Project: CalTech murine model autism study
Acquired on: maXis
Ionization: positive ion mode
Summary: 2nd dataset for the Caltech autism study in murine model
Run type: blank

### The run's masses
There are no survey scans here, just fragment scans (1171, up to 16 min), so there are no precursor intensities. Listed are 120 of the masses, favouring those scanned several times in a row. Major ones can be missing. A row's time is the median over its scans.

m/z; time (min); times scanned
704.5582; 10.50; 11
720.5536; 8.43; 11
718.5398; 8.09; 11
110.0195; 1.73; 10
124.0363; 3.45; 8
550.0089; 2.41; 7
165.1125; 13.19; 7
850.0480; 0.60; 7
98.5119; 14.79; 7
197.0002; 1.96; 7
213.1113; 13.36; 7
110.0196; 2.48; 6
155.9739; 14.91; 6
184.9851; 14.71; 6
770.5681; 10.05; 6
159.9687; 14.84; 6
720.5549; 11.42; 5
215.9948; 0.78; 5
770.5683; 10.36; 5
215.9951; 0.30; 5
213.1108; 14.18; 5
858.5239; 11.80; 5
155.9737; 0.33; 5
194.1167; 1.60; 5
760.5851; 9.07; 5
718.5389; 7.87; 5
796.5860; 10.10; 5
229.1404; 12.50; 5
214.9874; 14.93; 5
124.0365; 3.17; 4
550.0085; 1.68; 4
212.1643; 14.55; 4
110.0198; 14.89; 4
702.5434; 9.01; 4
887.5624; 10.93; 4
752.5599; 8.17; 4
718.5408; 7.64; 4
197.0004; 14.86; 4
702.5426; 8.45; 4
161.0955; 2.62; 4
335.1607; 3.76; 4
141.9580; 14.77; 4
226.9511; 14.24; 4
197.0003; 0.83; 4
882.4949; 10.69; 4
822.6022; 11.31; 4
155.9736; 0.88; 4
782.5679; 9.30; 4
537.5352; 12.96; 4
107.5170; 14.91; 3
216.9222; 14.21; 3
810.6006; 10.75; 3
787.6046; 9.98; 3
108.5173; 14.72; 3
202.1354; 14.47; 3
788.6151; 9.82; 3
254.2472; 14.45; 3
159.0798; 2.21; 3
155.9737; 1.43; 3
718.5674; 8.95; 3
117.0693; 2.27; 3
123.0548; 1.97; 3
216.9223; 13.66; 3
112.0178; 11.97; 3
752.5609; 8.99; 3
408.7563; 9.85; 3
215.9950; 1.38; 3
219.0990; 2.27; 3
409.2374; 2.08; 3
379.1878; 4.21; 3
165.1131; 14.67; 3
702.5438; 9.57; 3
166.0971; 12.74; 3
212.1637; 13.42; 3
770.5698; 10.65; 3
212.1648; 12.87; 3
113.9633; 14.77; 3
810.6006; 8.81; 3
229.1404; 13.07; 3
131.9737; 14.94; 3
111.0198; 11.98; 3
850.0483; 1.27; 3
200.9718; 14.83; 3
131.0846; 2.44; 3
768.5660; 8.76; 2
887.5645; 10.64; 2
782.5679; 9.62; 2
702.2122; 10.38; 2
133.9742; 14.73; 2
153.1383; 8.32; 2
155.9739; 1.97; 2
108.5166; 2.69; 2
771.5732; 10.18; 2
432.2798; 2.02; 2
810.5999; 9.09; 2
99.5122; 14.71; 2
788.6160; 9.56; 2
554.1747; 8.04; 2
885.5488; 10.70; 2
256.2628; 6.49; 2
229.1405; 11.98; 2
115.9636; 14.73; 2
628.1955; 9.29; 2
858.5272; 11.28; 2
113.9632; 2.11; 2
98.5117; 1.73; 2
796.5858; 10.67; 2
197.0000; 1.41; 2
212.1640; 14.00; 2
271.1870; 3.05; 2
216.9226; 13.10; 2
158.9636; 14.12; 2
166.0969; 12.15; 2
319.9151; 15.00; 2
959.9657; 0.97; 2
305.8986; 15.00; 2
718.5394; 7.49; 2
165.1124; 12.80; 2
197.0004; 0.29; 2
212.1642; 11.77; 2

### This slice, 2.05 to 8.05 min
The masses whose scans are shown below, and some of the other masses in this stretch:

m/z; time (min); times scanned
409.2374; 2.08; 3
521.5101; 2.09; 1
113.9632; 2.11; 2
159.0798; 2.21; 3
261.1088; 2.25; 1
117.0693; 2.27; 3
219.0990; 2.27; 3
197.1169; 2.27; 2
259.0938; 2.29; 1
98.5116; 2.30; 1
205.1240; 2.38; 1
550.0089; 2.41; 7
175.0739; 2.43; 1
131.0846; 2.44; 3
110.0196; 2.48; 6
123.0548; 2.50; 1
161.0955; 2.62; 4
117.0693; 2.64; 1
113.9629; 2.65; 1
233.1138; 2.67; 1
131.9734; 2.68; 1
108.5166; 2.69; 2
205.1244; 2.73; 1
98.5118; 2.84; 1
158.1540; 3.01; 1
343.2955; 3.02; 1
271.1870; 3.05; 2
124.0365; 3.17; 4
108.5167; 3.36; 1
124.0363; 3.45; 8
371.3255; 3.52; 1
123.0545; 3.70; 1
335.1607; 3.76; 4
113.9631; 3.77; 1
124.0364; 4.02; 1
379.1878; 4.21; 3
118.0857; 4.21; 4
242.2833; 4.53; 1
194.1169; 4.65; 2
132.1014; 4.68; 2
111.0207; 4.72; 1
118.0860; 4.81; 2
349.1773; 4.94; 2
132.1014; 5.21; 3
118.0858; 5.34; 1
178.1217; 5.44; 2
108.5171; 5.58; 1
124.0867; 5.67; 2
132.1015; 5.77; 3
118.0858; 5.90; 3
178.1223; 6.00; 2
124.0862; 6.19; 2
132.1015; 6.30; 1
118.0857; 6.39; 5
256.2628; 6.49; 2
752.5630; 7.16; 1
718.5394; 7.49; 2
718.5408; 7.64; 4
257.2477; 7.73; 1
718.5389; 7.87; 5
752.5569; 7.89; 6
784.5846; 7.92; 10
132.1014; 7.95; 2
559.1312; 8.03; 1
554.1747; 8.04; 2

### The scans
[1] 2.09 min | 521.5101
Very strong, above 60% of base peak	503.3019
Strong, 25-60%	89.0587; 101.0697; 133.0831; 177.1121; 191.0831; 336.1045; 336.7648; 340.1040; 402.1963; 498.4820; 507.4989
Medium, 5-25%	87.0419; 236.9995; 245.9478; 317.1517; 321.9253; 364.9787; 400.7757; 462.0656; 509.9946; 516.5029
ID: No formula scored well. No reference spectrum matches.

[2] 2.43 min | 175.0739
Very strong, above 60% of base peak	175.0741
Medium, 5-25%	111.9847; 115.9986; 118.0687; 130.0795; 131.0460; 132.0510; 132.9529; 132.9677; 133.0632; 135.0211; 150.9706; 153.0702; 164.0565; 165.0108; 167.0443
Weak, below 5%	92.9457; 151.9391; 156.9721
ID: Ion formula probably C11H11O2+. This scan alone may not settle the call.

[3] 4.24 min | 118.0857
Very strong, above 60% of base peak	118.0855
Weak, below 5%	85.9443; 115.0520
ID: Ion formula probably C5H12NO2+. This scan alone may not settle the call.

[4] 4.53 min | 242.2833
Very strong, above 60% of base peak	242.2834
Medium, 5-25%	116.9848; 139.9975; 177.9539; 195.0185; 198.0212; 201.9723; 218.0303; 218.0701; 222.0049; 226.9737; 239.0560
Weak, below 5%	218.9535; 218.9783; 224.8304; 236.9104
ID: Composition C16H36N+; not identified further. This scan alone may not settle the call.

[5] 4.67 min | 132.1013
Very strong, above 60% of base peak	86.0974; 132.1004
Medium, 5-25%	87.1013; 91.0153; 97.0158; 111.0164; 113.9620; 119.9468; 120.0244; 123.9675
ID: [M+H]+ of C6H13NO2; a weak lead is Leucine, CC(C)CC(N)C(=O)O or something close to it. This scan alone may not settle the call.
Peaks:
86.0974: C5H12N+ loss of CH2O2
132.1004: C6H14NO2+ (precursor)

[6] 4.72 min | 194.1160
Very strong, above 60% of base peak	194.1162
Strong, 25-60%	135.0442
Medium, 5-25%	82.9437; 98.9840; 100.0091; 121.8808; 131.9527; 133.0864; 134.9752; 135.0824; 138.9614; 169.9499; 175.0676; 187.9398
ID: Ion formula probably C11H16NO2+. This scan alone may not settle the call.

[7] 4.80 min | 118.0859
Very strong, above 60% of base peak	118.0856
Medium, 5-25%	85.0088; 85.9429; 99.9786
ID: Ion formula probably C5H12NO2+.

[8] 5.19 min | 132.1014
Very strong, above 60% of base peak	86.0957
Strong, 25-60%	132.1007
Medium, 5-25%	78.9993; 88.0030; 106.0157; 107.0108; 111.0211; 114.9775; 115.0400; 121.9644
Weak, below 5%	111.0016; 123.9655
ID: [M+H]+ of C6H13NO2; a weak lead is Leucine, CC(C)CC(N)C(=O)O or something close to it. This scan alone may not settle the call.
Peaks:
86.0957: C5H12N+ loss of CH2O2
132.1007: C6H14NO2+ (precursor)

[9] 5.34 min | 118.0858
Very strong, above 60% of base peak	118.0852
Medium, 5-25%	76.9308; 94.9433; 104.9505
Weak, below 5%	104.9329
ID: Ion formula probably C5H12NO2+.

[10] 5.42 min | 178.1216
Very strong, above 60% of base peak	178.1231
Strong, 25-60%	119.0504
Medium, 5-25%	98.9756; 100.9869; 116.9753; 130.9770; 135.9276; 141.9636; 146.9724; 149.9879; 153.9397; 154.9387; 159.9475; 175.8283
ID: Composition C11H16NO+; not identified further. This scan alone may not settle the call.

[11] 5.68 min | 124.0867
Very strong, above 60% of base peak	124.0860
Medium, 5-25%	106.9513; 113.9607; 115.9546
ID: Ion formula probably C6H10N3+. This scan alone may not settle the call.

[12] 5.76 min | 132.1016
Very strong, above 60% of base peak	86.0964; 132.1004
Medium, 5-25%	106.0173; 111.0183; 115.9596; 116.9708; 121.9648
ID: [M+H]+ of C6H13NO2; a weak lead is Leucine, CC(C)CC(N)C(=O)O or something close to it. Likely class: Carboxylic acids and derivatives. This scan alone may not settle the call.
Peaks:
86.0964: C5H12N+ loss of CH2O2
132.1004: C6H14NO2+ (precursor)

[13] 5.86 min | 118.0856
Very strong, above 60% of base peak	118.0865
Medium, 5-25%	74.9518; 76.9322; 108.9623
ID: Ion formula probably C5H12NO2+. This scan alone may not settle the call.

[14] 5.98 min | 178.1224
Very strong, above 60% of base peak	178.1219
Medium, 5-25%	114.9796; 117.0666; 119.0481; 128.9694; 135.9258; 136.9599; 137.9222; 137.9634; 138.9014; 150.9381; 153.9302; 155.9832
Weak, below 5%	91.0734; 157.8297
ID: Ion formula probably C11H16NO+.

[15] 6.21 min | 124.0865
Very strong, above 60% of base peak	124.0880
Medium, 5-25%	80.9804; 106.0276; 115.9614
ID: Ion formula probably C6H10N3+. This scan alone may not settle the call.

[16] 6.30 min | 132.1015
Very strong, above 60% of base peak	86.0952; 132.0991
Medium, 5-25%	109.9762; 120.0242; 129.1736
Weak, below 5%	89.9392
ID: Neutral losses: CH2O2 to 86.0952. Candidate ion formulas, none certain: C6H14NO2+ 0.24. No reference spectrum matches.

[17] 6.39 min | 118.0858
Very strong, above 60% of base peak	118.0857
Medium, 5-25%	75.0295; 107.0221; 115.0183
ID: Ion formula probably C5H12NO2+.

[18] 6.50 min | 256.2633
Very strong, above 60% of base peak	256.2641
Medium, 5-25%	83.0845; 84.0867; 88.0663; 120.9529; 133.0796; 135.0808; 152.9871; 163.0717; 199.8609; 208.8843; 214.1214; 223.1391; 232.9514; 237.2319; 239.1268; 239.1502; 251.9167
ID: Ion formula probably C16H34NO+. This scan alone may not settle the call.

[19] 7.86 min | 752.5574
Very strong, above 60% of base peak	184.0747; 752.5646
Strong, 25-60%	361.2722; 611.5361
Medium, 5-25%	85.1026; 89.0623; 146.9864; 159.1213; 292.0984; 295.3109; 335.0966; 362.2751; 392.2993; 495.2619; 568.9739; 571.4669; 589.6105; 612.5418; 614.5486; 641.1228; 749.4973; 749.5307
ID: Neutral losses: C2H8NO4P to 611.5361. No formula scored well. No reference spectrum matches.

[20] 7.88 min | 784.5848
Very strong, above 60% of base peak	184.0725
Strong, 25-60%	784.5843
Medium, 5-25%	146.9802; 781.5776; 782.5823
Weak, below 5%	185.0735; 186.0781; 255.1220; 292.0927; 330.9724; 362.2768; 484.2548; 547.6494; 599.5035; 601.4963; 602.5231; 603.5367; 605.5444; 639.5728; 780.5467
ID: C44H83NO8P+; most likely C44H82NO8P as [M+H]+. No structure assigned.
Peaks:
184.0725: C5H15NO4P+

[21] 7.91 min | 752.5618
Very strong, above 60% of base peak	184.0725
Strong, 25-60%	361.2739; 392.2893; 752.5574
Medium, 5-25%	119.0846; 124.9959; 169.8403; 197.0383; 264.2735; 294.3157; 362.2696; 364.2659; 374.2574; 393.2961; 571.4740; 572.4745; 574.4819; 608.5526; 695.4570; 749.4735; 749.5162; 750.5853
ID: Ion formula probably C43H79NO7P+. This scan alone may not settle the call.
Peaks:
119.0846: C9H11+
184.0725: C5H15NO4P+
294.3157: C20H40N+
361.2739: C23H37O3+
362.2696: C22H36NO3+
392.2893: C20H43NO4P+
393.2961: C24H41O4+
572.4745: C33H67NO4P+ loss of C10H12O3
574.4819: C36H64NO4+ loss of C7H15O3P
752.5574: C43H79NO7P+ (precursor)

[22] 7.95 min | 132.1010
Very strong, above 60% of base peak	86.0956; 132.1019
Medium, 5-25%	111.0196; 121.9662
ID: Likely Leucine, CC(C)CC(N)C(=O)O or a close isomer (C6H13NO2, [M+H]+).
Peaks:
86.0956: C5H12N+ loss of CH2O2
132.1019: C6H14NO2+ (precursor)

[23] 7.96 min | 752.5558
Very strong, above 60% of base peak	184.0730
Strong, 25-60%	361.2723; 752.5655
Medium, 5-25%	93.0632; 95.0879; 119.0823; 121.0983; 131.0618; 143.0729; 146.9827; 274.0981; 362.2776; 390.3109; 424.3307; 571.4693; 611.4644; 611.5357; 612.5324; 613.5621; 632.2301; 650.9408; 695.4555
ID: Ion formula probably C43H79NO7P+.
Peaks:
146.9827: C4H4O4P+
184.0730: C5H15NO4P+
361.2723: C23H37O3+
390.3109: C21H45NO3P+
571.4693: C37H63O4+ loss of C6H16NO3P
611.5357: C41H71O3+ loss of C2H8NO4P
612.5324: C40H70NO3+ loss of C3H9O4P
752.5655: C43H79NO7P+ (precursor)

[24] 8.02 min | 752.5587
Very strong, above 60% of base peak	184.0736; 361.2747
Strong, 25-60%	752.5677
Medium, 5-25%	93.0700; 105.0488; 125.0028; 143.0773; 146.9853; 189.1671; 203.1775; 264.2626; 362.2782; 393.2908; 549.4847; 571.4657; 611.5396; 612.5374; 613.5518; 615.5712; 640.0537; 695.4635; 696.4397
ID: Ion formula probably C43H79NO7P+. Likely class: Glycerophospholipids.
Peaks:
93.0700: C7H9+
184.0736: C5H15NO4P+
203.1775: C15H23+
361.2747: C23H37O3+
549.4847: C35H65O4+
611.5396: C41H71O3+ loss of C2H8NO4P
613.5518: C41H73O3+ loss of C2H6NO4P
615.5712: C41H75O3+ loss of C2H4NO4P

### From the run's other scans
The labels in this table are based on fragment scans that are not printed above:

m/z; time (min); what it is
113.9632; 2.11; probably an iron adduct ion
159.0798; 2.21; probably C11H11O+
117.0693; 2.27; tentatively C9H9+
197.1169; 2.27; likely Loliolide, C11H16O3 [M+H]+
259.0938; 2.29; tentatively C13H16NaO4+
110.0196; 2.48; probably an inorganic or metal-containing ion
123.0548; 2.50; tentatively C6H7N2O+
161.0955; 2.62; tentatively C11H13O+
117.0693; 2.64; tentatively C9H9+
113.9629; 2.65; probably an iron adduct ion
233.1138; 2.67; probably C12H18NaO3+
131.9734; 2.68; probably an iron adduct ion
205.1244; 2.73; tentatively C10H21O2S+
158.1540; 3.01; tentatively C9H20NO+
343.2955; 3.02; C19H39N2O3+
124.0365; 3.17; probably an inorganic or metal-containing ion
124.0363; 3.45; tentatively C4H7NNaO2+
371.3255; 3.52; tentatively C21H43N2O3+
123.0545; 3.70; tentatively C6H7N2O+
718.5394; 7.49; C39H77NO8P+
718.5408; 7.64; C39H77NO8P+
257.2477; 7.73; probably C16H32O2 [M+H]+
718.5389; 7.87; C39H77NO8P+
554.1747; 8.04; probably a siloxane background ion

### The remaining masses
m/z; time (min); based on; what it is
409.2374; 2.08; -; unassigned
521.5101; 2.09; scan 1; unassigned
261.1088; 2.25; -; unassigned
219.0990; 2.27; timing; probably [M+Na]+ of the molecule that gives 197.1169 (likely Loliolide)
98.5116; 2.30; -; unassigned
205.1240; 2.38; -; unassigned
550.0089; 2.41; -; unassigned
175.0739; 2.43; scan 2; tentatively C11H11O2+
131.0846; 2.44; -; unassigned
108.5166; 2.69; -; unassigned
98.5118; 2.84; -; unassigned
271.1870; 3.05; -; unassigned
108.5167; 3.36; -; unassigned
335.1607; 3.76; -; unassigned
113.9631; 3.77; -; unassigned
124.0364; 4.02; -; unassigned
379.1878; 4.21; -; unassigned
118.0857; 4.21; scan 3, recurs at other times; tentatively C5H12NO2+ (perhaps background, or a peak's tail)
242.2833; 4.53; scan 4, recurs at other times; probably C16H36N+ (perhaps background, or a peak's tail)
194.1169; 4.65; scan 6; tentatively C11H16NO2+
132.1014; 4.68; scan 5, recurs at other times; tentatively Leucine or an isomer, C6H13NO2 [M+H]+ (perhaps background, or a peak's tail)
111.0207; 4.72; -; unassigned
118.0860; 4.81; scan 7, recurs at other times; tentatively C5H12NO2+ (perhaps background, or a peak's tail)
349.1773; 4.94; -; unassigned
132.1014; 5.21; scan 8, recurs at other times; tentatively Leucine or an isomer, C6H13NO2 [M+H]+ (perhaps background, or a peak's tail)
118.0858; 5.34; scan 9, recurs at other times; tentatively C5H12NO2+ (perhaps background, or a peak's tail)
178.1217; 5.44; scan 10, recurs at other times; probably C11H16NO+ (perhaps background, or a peak's tail)
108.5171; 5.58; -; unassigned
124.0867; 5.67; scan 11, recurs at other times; tentatively C6H10N3+ (perhaps background, or a peak's tail)
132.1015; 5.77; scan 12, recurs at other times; tentatively Leucine or an isomer, C6H13NO2 [M+H]+ (perhaps background, or a peak's tail)
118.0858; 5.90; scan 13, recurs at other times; tentatively C5H12NO2+ (perhaps background, or a peak's tail)
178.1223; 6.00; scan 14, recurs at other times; tentatively C11H16NO+ (perhaps background, or a peak's tail)
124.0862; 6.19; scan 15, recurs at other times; tentatively C6H10N3+ (perhaps background, or a peak's tail)
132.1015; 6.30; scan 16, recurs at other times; unassigned (perhaps background, or a peak's tail)
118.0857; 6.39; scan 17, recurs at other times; tentatively C5H12NO2+ (perhaps background, or a peak's tail)
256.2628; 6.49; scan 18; tentatively C16H34NO+
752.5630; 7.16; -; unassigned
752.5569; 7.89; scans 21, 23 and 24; tentatively C43H79NO7P+
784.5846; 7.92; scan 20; probably C44H82NO8P [M+H]+
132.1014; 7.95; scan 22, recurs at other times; likely Leucine or an isomer, C6H13NO2 [M+H]+ (perhaps background, or a peak's tail)
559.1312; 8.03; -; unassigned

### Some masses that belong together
- At 2.27 min, 2 masses probably come from one molecule, likely Loliolide (C11H16O3): 197.1169 [M+H]+ and 219.0990 [M+Na]+.